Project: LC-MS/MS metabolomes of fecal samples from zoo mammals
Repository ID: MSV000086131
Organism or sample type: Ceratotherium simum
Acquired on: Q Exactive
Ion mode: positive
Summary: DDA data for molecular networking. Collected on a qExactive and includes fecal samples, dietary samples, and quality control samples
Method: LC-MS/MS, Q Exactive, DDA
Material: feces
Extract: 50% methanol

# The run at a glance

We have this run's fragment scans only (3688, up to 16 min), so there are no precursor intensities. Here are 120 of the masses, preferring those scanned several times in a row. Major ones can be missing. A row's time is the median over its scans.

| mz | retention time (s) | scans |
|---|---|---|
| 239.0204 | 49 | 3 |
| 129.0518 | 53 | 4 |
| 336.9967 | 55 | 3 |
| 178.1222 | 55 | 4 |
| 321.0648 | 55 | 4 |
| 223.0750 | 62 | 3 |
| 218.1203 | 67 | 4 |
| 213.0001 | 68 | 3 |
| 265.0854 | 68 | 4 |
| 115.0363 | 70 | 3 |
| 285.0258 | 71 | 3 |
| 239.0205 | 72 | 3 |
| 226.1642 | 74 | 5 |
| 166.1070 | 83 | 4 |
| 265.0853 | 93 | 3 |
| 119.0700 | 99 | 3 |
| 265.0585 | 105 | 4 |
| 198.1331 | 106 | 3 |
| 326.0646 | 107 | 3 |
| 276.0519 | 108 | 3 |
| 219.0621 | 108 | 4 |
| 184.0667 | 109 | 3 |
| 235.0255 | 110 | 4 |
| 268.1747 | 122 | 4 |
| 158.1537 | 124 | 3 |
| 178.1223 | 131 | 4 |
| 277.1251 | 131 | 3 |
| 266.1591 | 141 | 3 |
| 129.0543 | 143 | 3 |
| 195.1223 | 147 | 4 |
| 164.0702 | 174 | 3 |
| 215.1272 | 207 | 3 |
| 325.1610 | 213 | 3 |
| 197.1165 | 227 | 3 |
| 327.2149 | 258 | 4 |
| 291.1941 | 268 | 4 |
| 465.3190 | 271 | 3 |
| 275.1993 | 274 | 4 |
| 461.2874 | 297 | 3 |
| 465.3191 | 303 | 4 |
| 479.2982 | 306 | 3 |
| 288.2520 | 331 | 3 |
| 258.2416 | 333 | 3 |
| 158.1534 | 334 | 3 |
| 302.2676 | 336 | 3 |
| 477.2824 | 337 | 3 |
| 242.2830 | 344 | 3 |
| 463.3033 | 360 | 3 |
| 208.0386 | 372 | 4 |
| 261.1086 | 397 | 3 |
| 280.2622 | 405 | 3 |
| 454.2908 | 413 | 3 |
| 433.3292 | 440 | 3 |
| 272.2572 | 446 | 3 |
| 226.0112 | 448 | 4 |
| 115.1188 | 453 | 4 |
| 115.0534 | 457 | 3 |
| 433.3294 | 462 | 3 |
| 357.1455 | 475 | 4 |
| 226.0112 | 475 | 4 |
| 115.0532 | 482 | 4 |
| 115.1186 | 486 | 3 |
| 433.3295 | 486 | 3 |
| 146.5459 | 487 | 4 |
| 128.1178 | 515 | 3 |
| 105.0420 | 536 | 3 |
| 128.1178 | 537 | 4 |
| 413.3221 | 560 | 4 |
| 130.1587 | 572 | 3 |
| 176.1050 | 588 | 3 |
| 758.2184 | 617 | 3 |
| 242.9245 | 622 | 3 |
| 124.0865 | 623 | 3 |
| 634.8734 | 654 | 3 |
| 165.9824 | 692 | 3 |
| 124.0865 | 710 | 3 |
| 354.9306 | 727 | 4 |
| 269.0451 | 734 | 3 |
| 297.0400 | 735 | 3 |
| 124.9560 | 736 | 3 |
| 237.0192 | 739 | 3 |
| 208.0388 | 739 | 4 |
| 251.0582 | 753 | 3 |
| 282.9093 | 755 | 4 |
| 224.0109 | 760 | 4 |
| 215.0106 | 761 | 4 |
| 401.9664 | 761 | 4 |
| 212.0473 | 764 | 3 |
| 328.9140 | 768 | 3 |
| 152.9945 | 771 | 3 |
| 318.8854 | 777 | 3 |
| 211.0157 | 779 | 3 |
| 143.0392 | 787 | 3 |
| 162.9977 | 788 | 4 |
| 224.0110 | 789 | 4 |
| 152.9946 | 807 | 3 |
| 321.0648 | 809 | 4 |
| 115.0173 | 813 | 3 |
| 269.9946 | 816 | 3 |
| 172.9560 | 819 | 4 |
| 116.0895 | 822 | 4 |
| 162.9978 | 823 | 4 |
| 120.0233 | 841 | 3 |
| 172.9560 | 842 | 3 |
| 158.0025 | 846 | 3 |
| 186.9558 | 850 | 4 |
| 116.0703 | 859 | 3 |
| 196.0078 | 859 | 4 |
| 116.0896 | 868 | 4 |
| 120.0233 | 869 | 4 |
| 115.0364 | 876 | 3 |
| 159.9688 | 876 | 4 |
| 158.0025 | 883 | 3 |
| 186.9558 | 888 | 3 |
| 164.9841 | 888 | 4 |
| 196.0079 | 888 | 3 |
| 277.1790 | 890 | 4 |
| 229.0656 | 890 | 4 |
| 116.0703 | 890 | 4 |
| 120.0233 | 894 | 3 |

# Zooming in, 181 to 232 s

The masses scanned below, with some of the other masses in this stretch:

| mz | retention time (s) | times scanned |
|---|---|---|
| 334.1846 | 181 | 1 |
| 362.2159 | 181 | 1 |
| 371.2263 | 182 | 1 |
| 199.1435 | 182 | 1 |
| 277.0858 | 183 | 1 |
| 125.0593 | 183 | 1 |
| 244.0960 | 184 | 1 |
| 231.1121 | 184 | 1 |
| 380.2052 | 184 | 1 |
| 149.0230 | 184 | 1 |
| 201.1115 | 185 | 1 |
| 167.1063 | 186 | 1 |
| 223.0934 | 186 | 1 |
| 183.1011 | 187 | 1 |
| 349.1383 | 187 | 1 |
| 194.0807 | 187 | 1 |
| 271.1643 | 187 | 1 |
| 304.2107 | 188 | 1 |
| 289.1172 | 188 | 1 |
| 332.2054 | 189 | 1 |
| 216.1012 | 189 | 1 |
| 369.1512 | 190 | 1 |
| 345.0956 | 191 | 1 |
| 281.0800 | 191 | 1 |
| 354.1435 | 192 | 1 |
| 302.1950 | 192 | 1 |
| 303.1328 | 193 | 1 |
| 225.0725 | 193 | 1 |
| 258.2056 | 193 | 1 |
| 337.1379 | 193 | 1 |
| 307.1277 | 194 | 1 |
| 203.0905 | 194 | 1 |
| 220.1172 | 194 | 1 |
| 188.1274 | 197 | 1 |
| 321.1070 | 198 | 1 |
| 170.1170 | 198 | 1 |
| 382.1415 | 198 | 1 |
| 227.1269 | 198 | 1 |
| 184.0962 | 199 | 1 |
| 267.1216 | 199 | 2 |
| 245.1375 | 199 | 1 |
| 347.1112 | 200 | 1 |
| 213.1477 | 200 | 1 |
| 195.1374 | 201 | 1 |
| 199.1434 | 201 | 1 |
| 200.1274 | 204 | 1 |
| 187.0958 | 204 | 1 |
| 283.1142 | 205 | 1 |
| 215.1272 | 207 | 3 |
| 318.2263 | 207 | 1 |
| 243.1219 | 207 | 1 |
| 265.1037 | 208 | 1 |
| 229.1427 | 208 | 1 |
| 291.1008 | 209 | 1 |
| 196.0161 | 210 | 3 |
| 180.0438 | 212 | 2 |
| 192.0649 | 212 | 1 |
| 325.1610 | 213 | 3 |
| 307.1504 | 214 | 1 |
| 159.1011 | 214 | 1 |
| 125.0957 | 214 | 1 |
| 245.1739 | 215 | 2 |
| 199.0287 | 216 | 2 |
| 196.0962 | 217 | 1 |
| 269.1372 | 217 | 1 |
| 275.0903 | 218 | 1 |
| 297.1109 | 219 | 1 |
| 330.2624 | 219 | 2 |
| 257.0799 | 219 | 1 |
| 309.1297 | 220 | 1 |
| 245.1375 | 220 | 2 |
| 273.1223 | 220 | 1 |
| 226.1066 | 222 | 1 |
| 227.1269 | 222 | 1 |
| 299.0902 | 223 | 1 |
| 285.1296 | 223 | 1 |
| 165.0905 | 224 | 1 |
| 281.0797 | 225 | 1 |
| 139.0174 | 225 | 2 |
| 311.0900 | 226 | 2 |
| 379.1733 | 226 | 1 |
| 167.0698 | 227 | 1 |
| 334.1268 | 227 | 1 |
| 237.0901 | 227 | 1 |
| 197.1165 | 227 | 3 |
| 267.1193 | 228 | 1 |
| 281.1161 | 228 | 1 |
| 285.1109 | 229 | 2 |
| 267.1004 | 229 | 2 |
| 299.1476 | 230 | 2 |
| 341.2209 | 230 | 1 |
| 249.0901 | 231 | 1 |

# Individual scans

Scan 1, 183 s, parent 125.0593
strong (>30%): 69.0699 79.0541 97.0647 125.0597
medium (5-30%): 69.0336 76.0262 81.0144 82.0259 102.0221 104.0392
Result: Ion formula C7H9O2+; adduct and structure open. (p = 1.00).
Assigned peaks: 125.0597 precursor | 97.0647 C6H9O+ (CO lost) | 79.0541 C6H7+ (CH2O2 lost) | 69.0699 C5H9+ (C2O2 lost) | 69.0336 C4H5O+ (C3H4O lost)

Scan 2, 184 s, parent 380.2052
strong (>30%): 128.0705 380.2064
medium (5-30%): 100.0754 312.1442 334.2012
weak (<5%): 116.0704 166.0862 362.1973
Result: C20H30NO6+; most likely C20H29NO6 as [M+H]+. No structure assigned. (p = 0.98). Class: Prenol lipids.
Assigned peaks: 380.2064 precursor | 362.1973 C20H28NO5+ (H2O lost) | 334.2012 C19H28NO4+ (CH2O2 lost) | 312.1442 C15H22NO6+ (C5H8 lost) | 128.0705 C6H10NO2+ | 100.0754 C5H10NO+
Ranked candidates for C20H29NO6 [M+H]+: CC1=CCCC2(C)OC2C2OC(=O)C(CN3CCCC3C(=O)O)C2CC1O, p=0.18 | CC1=CCCC(CO)=CC(O)C2C(C1)OC(=O)C2CN1CCCC1C(=O)O, p=0.08 | other, p=0.74

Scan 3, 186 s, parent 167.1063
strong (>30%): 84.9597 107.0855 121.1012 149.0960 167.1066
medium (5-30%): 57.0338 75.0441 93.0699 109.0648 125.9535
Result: Ion formula C10H15O2+; adduct and structure open. (p = 1.00).
Assigned peaks: 167.1066 precursor | 149.0960 C10H13O+ (H2O lost) | 121.1012 C9H13+ (CH2O2 lost) | 109.0648 C7H9O+ (C3H6O lost) | 107.0855 C8H11+ (C2H4O2 lost) | 93.0699 C7H9+ (C3H6O2 lost) | 75.0441 C3H7O2+ (C7H8 lost) | 57.0338 C3H5O+

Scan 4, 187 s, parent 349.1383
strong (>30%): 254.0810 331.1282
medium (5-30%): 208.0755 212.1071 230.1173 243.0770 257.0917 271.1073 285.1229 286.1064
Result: C17H21N2O6+; most likely C17H20N2O6 as [M+H]+. No structure assigned. (p = 0.97).
Assigned peaks: 331.1282 C17H19N2O5+ (H2O lost) | 286.1064 C16H16NO4+ (CH5NO2 lost) | 285.1229 C16H17N2O3+ (CH2O2 + H2O lost) | 271.1073 C15H15N2O3+ (C2H6O3 lost) | 257.0917 C14H13N2O3+ (C3H8O3 lost) | 254.0810 C15H12NO3+ | 243.0770 C13H11N2O3+ | 230.1173 C14H16NO2+ | 212.1071 C14H14NO+ | 208.0755 C14H10NO+

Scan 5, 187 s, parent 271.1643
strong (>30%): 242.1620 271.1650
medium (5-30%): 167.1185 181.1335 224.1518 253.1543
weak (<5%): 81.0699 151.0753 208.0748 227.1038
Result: Tentative composition C13H23N2O4+. (p = 0.58).
Assigned peaks: 271.1650 precursor | 253.1543 C13H21N2O3+ (H2O lost) | 224.1518 C12H20N2O2+• | 181.1335 C10H17N2O+ (C3H6O3 lost) | 167.1185 C9H15N2O+ | 151.0753 C9H11O2+ | 81.0699 C6H9+
Ranked candidates for C13H22N2O4 [M+H]+: CC12CN3CC(C)(CN(C1)C3C(O)C(O)CO)C2=O (in silico), p=0.15 | other, p=0.85

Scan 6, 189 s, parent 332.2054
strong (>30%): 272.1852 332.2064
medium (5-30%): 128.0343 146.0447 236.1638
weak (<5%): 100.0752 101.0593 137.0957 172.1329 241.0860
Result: Ion formula C16H30NO6+; adduct and structure open. (p = 0.98).
Assigned peaks: 332.2064 precursor | 272.1852 C14H26NO4+ (C2H4O2 lost) | 236.1638 C14H22NO2+ | 146.0447 C5H8NO4+ | 128.0343 C5H6NO3+

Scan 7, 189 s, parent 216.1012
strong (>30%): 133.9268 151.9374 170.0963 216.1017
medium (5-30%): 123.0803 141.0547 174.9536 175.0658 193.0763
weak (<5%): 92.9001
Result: C13H14NO2+; most likely C13H13NO2 as [M+H]+. No structure assigned.

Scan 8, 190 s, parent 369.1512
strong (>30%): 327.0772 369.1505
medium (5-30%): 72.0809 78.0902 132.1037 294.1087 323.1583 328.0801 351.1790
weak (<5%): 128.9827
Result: Tentative composition C16H26NaO8+. This ion alone may not settle the call.

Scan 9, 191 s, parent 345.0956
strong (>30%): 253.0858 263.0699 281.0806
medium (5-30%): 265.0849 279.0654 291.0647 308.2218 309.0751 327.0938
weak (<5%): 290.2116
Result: C18H17O7+; most likely C18H16O7 as [M+H]+. No structure assigned. (p = 0.86).
Assigned peaks: 309.0751 C18H13O5+ (2 H2O lost) | 291.0647 C18H11O4+ (3 H2O lost) | 281.0806 C17H13O4+ (CH2O2 + H2O lost) | 279.0654 C17H11O4+ | 265.0849 C17H13O3+ (CH4O4 lost) | 263.0699 C17H11O3+ | 253.0858 C16H13O3+ (C2H4O4 lost)

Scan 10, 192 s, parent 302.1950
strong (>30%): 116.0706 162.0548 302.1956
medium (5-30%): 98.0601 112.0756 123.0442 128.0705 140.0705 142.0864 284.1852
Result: Ion formula C15H28NO5+; adduct and structure open. (p = 0.99).
Assigned peaks: 302.1956 precursor | 284.1852 C15H26NO4+ (H2O lost) | 162.0548 C9H8NO2+ | 142.0864 C7H12NO2+ | 140.0705 C7H10NO2+ | 128.0705 C6H10NO2+ | 123.0442 C7H7O2+ | 116.0706 C5H10NO2+ | 112.0756 C6H10NO+ | 98.0601 C5H8NO+

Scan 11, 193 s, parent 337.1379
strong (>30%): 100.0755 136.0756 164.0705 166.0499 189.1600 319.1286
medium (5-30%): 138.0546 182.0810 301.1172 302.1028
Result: Ion formula C16H21N2O6+; adduct and structure open. (p = 0.98).
Assigned peaks: 319.1286 C16H19N2O5+ (H2O lost) | 302.1028 C16H16NO5+ (H2O + NH3 lost) | 301.1172 C16H17N2O4+ (2 H2O lost) | 182.0810 C9H12NO3+ | 166.0499 C8H8NO3+ | 164.0705 C9H10NO2+ | 138.0546 C7H8NO2+ | 136.0756 C8H10NO+ | 100.0755 C5H10NO+

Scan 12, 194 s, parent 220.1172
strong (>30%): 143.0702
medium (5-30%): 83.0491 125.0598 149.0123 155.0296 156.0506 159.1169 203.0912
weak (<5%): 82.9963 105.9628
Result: C9H18NO5+; most likely C9H14O5 as [M+NH4]+. No structure assigned. (p = 0.97).
Assigned peaks: 203.0912 C9H15O5+ (NH3 lost) | 143.0702 C7H11O3+ (C2H7NO2 lost) | 125.0598 C7H9O2+ | 83.0491 C5H7O+

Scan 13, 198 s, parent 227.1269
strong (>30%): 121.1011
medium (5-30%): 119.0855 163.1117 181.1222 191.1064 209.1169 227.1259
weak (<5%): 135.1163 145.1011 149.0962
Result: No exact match. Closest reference: 2-Methyl-3-methoxy-4-phenylbutyric acid, COC(Cc1ccccc1)C(C)C(=O)O ([M+H]+ 209.1172), shifted by +18.0106 (+H2O). That gives C12H19O4+. Treat the relationship as a lead only.
Assigned peaks: 227.1259 precursor | 209.1169 C12H17O3+ (H2O lost) | 191.1064 C12H15O2+ (2 H2O lost) | 181.1222 C11H17O2+ (CH2O2 lost) | 163.1117 C11H15O+ (CH2O2 + H2O lost) | 149.0962 C10H13O+ (C2H6O3 lost) | 145.1011 C11H13+ | 135.1163 C10H15+ (C2H4O4 lost) | 121.1011 C9H13+ | 119.0855 C9H11+

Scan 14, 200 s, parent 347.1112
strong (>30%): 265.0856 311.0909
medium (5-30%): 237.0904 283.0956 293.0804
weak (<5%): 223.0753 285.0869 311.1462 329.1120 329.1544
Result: C18H19O7+; most likely C18H18O7 as [M+H]+. No structure assigned. (p = 0.93).
Assigned peaks: 311.0909 C18H15O5+ (2 H2O lost) | 293.0804 C18H13O4+ (3 H2O lost) | 283.0956 C17H15O4+ (CH2O2 + H2O lost) | 265.0856 C17H13O3+ | 237.0904 C16H13O2+
Ranked candidates for C18H18O7 [M+H]+: Icacenone, O=C1CC2C(CC3OC(=O)C4C3C23COC4(O)C(O)C3)c2occc21, p=0.10 | O=C1OCC(C(O)c2ccc(O)c(O)c2)C1Cc1ccc(O)c(O)c1, p=0.06 | O=C(O)CCCC1=C(CCCC(=O)O)C(=O)c2c(O)cccc2C1=O, p=0.03 | other, p=0.81

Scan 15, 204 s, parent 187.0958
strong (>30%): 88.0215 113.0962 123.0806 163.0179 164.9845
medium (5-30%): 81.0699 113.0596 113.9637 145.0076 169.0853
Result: C9H15O4+; most likely C9H14O4 as [M+H]+. No structure assigned. (p = 0.79).
Assigned peaks: 169.0853 C9H13O3+ (H2O lost) | 123.0806 C8H11O+ (CH2O2 + H2O lost) | 113.0962 C7H13O+ (C2H2O3 lost) | 113.0596 C6H9O2+ (C3H6O2 lost) | 81.0699 C6H9+
Ranked candidates for C9H14O4 [M+H]+: 4,7-dioxononanoic acid, CCC(=O)CCC(=O)CCC(=O)O, p=0.11 | other, p=0.89

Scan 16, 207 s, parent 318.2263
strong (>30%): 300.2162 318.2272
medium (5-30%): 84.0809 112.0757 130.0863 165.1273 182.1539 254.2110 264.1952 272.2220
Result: C16H32NO5+; most likely C16H31NO5 as [M+H]+. No structure assigned. (p = 0.99).
Assigned peaks: 318.2272 precursor | 300.2162 C16H30NO4+ (H2O lost) | 272.2220 C15H30NO3+ (CH2O2 lost) | 264.1952 C16H26NO2+ (3 H2O lost) | 254.2110 C15H28NO2+ (CH2O2 + H2O lost) | 182.1539 C11H20NO+ | 165.1273 C11H17O+ | 130.0863 C6H12NO2+ | 112.0757 C6H10NO+ | 84.0809 C5H10N+

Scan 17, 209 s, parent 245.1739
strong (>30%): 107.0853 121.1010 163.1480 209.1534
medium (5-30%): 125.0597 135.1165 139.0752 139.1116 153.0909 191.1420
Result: C13H25O4+; most likely C13H24O4 as [M+H]+. No structure assigned. (p = 0.96).
Assigned peaks: 209.1534 C13H21O2+ (2 H2O lost) | 191.1420 C13H19O+ (3 H2O lost) | 163.1480 C12H19+ | 139.1116 C9H15O+ | 135.1165 C10H15+ | 125.0597 C7H9O2+ | 121.1010 C9H13+ | 107.0853 C8H11+

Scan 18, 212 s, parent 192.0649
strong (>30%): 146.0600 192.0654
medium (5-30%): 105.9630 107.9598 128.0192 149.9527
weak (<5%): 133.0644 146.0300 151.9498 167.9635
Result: C10H10NO3+; most likely C10H9NO3 as [M+H]+. No structure assigned. (p = 0.97). Class: Indoles and derivatives.
Assigned peaks: 192.0654 precursor | 146.0600 C9H8NO+ (CH2O2 lost)
Ranked candidates for C10H9NO3 [M+H]+: 5-hydroxyindole-3-acetic acid, O=C(O)Cc1c[nH]c2ccc(O)cc12, p=0.21 | (2-oxo-2,3-dihydro-1H-indol-3-yl)acetic acid, O=C(O)CC1C(O)=Nc2ccccc21, p=0.09 | other, p=0.70

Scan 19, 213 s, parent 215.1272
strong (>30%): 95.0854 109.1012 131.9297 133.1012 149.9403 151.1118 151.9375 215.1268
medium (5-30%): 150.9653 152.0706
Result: C11H19O4+; most likely C11H18O4 as [M+H]+. No structure assigned. (p = 0.96).
Assigned peaks: 215.1268 precursor | 151.1118 C10H15O+ (CH2O2 + H2O lost) | 133.1012 C10H13+ | 109.1012 C8H13+ | 95.0854 C7H11+

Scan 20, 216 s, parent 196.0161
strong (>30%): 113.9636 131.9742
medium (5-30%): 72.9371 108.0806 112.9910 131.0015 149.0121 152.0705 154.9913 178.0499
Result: Reads as iron adduct ion (FeC6H10N3O+). (p = 0.60)

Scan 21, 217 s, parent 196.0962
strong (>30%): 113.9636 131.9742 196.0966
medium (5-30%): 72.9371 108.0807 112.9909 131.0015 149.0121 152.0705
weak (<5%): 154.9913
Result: Tentative composition C10H14NO3+. This ion alone may not settle the call. Much of the strong signal is not assigned to this ion.

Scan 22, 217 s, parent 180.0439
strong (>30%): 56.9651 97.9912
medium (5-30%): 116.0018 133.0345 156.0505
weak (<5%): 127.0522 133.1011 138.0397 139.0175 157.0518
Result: Reads as calcium adduct ion (CaC6H10N3O+). (p = 0.58)

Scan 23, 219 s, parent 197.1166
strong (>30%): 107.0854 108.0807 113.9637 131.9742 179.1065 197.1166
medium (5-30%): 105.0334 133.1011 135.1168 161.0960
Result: Ion formula C11H17O3+; adduct and structure open. (p = 0.96). Class: Benzofurans.
Assigned peaks: 197.1166 precursor | 179.1065 C11H15O2+ (H2O lost) | 161.0960 C11H13O+ (2 H2O lost) | 135.1168 C10H15+ (CH2O3 lost) | 133.1011 C10H13+ (CH2O2 + H2O lost) | 107.0854 C8H11+ (C3H6O3 lost) | 105.0334 C7H5O+

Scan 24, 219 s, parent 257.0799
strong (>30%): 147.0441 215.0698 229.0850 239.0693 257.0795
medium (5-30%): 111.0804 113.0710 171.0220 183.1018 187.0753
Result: Ion formula C15H13O4+; adduct and structure open. (p = 1.00).
Assigned peaks: 257.0795 precursor | 239.0693 C15H11O3+ (H2O lost) | 229.0850 C14H13O3+ (CO lost) | 215.0698 C13H11O3+ (C2H2O lost) | 187.0753 C12H11O2+ (C3H2O2 lost) | 147.0441 C9H7O2+

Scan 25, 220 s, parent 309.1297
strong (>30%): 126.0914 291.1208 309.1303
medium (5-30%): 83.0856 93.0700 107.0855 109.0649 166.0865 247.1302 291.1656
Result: C14H22NaO6+; most likely C14H22O6 as [M+Na]+. No structure assigned. (p = 0.95).
Assigned peaks: 309.1303 precursor | 291.1208 C14H20NaO5+ (H2O lost) | 247.1302 C13H20NaO3+ (CH2O3 lost) | 109.0649 C7H9O+ | 107.0855 C8H11+ | 93.0700 C7H9+ | 83.0856 C6H11+

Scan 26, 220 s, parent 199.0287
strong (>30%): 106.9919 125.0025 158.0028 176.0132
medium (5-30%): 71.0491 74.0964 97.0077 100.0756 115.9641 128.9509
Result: Small ions: 71.0491 C4H7O+.

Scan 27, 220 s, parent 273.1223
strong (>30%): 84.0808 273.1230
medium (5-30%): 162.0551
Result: Tentative composition C15H17N2O3+. (p = 0.64).
Assigned peaks: 273.1230 precursor | 162.0551 C9H8NO2+ | 84.0808 C5H10N+
Ranked candidates for C15H16N2O3 [M+H]+: N-(2-oxochromen-6-yl)piperidine-2-carboxamide, O=C(Nc1ccc2oc(=O)ccc2c1)C1CCCCN1, p=0.07 | 1-oxo-2-[(3S)-2-oxoazepan-3-yl]-3H-isoindole-4-carbaldehyde, O=Cc1cccc2c1CN(C1CCCCNC1=O)C2=O, p=0.04 | 4-methyl-2-[(3S)-2-oxoazepan-3-yl]isoindole-1,3-dione, Cc1cccc2c1C(=O)N(C1CCCCNC1=O)C2=O, p=0.03 | other, p=0.86

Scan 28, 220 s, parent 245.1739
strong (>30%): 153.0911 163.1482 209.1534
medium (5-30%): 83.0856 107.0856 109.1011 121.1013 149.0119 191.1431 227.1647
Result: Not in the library, but it fragments like 3-hydroxylauric acid (CCCCCCCCCC(O)CC(=O)O) offset by +27.9949 = +CO. Ion C13H25O4+, neutral C13H24O4. The formula is firmer than the structure.
Assigned peaks: 227.1647 C13H23O3+ (H2O lost) | 209.1534 C13H21O2+ (2 H2O lost) | 191.1431 C13H19O+ (3 H2O lost) | 163.1482 C12H19+ | 121.1013 C9H13+ | 109.1011 C8H13+ | 107.0856 C8H11+ | 83.0856 C6H11+

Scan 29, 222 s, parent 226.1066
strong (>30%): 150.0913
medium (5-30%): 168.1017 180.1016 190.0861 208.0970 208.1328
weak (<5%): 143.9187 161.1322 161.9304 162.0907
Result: C11H16NO4+; most likely C11H15NO4 as [M+H]+. No structure assigned. (p = 0.95).
Assigned peaks: 208.0970 C11H14NO3+ (H2O lost) | 190.0861 C11H12NO2+ (2 H2O lost) | 180.1016 C10H14NO2+ (CH2O2 lost) | 168.1017 C9H14NO2+ (C2H2O2 lost) | 150.0913 C9H12NO+ (C2H4O3 lost)

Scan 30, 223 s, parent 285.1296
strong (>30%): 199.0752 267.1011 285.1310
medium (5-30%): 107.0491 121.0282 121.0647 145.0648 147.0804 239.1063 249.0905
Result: Reads as calcium adduct ion (CaC12H25N2OS+). (p = 0.51)

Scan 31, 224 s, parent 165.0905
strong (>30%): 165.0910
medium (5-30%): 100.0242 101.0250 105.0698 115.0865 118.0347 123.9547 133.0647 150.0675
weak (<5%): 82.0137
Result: Ion formula C10H13O2+; adduct and structure open. This scan alone may not settle the call.

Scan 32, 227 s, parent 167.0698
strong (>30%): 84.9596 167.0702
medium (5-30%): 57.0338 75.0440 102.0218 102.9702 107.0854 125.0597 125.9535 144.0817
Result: Ion formula C9H11O3+; adduct and structure open. This scan alone may not settle the call. Much of the strong signal is not assigned to this ion.

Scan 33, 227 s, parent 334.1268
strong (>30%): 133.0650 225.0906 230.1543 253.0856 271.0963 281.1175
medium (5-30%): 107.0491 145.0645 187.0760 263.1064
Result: Tentative composition C17H20NO6+. (p = 0.51).
Assigned peaks: 271.0963 C16H15O4+ (CH5NO2 lost) | 253.0856 C16H13O3+ | 225.0906 C15H13O2+ | 187.0760 C12H11O2+ | 145.0645 C10H9O+ | 133.0650 C9H9O+ | 107.0491 C7H7O+

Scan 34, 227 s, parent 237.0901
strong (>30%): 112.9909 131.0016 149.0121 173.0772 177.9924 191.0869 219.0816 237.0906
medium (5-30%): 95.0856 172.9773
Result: Tentative composition C16H13O2+. The call may need more than this one scan. Much of the strong signal is not assigned to this ion.

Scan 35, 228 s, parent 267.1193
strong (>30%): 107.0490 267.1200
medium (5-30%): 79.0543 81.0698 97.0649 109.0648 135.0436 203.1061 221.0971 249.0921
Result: Tentative composition C12H20NaO5+. (p = 0.56).
Assigned peaks: 267.1200 precursor | 135.0436 C8H7O2+ | 109.0648 C7H9O+ | 107.0490 C7H7O+ | 97.0649 C6H9O+ | 81.0698 C6H9+ | 79.0543 C6H7+

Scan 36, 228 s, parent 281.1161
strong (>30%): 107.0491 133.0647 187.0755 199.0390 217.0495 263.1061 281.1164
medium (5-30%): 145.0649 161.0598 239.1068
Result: Ion formula C18H17O3+; adduct and structure open. (p = 1.00).
Assigned peaks: 281.1164 precursor | 263.1061 C18H15O2+ (H2O lost) | 239.1068 C16H15O2+ (C2H2O lost) | 199.0390 C12H7O3+ (C6H10 lost) | 187.0755 C12H11O2+ (C6H6O lost) | 161.0598 C10H9O2+ | 145.0649 C10H9O+ | 133.0647 C9H9O+ | 107.0491 C7H7O+

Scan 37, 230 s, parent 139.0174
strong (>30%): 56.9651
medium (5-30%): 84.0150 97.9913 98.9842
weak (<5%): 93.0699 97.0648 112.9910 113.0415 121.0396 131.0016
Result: Reads as calcium adduct ion (CaC4H7N2O+). (p = 0.92)

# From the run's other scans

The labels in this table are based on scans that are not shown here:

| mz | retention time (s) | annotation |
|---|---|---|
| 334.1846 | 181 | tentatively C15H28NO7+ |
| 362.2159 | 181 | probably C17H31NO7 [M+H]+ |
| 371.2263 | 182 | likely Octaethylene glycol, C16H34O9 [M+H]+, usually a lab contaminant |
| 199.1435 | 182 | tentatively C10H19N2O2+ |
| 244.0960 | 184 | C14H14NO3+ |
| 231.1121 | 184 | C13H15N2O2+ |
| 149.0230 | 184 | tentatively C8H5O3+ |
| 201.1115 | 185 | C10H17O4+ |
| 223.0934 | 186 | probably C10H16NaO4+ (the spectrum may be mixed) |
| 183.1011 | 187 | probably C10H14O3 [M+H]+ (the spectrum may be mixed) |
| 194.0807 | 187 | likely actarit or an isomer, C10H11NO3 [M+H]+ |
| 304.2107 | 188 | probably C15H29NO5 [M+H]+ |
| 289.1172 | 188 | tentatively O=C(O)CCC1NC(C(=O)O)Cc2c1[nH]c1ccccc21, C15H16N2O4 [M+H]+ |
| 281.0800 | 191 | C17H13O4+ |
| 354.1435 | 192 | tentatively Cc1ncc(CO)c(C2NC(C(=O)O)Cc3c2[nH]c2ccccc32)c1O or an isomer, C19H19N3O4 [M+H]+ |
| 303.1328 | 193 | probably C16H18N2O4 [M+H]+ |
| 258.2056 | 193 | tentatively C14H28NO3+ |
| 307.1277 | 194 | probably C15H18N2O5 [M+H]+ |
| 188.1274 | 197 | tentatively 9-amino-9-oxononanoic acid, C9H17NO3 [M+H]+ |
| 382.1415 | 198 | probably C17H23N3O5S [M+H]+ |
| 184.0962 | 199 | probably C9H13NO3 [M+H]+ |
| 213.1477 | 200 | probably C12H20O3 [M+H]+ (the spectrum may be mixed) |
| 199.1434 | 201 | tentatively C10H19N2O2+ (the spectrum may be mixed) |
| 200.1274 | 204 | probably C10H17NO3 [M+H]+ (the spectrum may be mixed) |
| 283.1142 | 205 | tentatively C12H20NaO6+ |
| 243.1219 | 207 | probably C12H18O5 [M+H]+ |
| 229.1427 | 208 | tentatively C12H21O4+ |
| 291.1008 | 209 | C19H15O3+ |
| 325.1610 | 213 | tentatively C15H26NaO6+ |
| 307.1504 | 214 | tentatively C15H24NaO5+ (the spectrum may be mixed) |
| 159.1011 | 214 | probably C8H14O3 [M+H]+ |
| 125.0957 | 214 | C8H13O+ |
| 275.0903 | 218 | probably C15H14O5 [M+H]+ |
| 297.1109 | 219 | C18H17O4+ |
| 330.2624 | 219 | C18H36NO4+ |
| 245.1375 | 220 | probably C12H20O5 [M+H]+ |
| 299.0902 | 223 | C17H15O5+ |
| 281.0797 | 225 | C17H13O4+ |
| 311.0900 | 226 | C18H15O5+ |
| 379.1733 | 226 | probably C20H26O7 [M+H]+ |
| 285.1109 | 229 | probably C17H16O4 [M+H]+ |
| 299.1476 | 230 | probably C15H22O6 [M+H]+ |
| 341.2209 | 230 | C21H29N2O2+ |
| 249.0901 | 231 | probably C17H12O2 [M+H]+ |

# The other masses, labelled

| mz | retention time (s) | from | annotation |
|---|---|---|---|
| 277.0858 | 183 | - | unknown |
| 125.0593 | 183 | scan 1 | C7H9O2+ |
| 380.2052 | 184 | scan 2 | probably C20H29NO6 [M+H]+ |
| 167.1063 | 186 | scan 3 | C10H15O2+ |
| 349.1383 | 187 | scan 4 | probably C17H20N2O6 [M+H]+ |
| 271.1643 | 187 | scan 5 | tentatively C13H23N2O4+ |
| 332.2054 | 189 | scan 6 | C16H30NO6+ |
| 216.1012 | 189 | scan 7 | probably C13H13NO2 [M+H]+ |
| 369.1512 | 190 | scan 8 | tentatively C16H26NaO8+ |
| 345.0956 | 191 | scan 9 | probably C18H16O7 [M+H]+ |
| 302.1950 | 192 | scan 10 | C15H28NO5+ |
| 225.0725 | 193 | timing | probably [M+Na]+ of the molecule that gives 220.1172 (C9H14O5) |
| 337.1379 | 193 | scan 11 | C16H21N2O6+ |
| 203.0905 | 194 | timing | probably [M+H]+ of the molecule that gives 220.1172 (C9H14O5) |
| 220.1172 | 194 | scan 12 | probably C9H14O5 [M+NH4]+ |
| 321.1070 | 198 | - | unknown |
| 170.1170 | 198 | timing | probably [M+H-H2O]+ of the molecule that gives 188.1274 (tentatively 9-amino-9-oxononanoic acid) |
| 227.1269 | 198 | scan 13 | C12H19O4+ |
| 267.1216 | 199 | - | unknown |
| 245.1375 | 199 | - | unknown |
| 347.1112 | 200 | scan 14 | probably C18H18O7 [M+H]+ |
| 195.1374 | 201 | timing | probably [M+H-H2O]+ of the molecule that gives 213.1477 (C12H20O3) |
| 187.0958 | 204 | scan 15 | probably C9H14O4 [M+H]+ |
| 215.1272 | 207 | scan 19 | probably C11H18O4 [M+H]+ |
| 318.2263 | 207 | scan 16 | probably C16H31NO5 [M+H]+ |
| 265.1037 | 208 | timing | probably [M+Na]+ of the molecule that gives 243.1219 (C12H18O5) |
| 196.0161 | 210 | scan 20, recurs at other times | probably an iron adduct ion (perhaps background, or a peak's tail) |
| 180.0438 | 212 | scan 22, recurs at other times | probably a calcium adduct ion (perhaps background, or a peak's tail) |
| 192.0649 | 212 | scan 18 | probably C10H9NO3 [M+H]+ |
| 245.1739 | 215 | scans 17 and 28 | probably C13H24O4 [M+H]+ |
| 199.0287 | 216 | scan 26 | unknown |
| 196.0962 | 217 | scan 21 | tentatively C10H14NO3+ (the spectrum may be mixed) |
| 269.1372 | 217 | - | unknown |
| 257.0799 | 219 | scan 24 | C15H13O4+ |
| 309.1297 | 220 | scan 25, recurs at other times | probably C14H22O6 [M+Na]+ (perhaps background, or a peak's tail) |
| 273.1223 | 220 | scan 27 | tentatively C15H17N2O3+ |
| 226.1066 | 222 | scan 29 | probably C11H15NO4 [M+H]+ |
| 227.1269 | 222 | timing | probably [M+H-H2O]+ of the molecule that gives 245.1375 (C12H20O5) |
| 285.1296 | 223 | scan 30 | probably a calcium adduct ion |
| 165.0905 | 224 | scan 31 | probably C10H13O2+ |
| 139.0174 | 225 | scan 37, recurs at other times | probably a calcium adduct ion (perhaps background, or a peak's tail) |
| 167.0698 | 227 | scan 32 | probably C9H11O3+ (the spectrum may be mixed) |
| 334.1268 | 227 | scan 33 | tentatively C17H20NO6+ |
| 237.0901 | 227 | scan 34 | tentatively C16H13O2+ (the spectrum may be mixed) |
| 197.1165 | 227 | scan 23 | C11H17O3+ |
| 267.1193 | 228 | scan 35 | tentatively C12H20NaO5+ |
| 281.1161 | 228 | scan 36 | C18H17O3+ |
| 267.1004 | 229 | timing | probably [M+H-H2O]+ of the molecule that gives 285.1109 (C17H16O4) |

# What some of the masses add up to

- At 194 s, 3 masses probably come from one molecule, C9H14O5: 220.1172 [M+NH4]+, 203.0905 [M+H]+ and 225.0725 [M+Na]+.
- At 197 s, 2 masses probably come from one molecule, tentatively 9-amino-9-oxononanoic acid (C9H17NO3): 188.1274 [M+H]+ and 170.1170 [M+H-H2O]+.
- At 200 s, 2 masses probably come from one molecule, C12H20O3: 213.1477 [M+H]+ and 195.1374 [M+H-H2O]+.
- At 207 s, 2 masses probably come from one molecule, C12H18O5: 243.1219 [M+H]+ and 265.1037 [M+Na]+.
- At 220 s, 2 masses probably come from one molecule, C12H20O5: 245.1375 [M+H]+ and 227.1269 [M+H-H2O]+.
- At 229 s, 2 masses probably come from one molecule, C17H16O4: 285.1109 [M+H]+ and 267.1004 [M+H-H2O]+.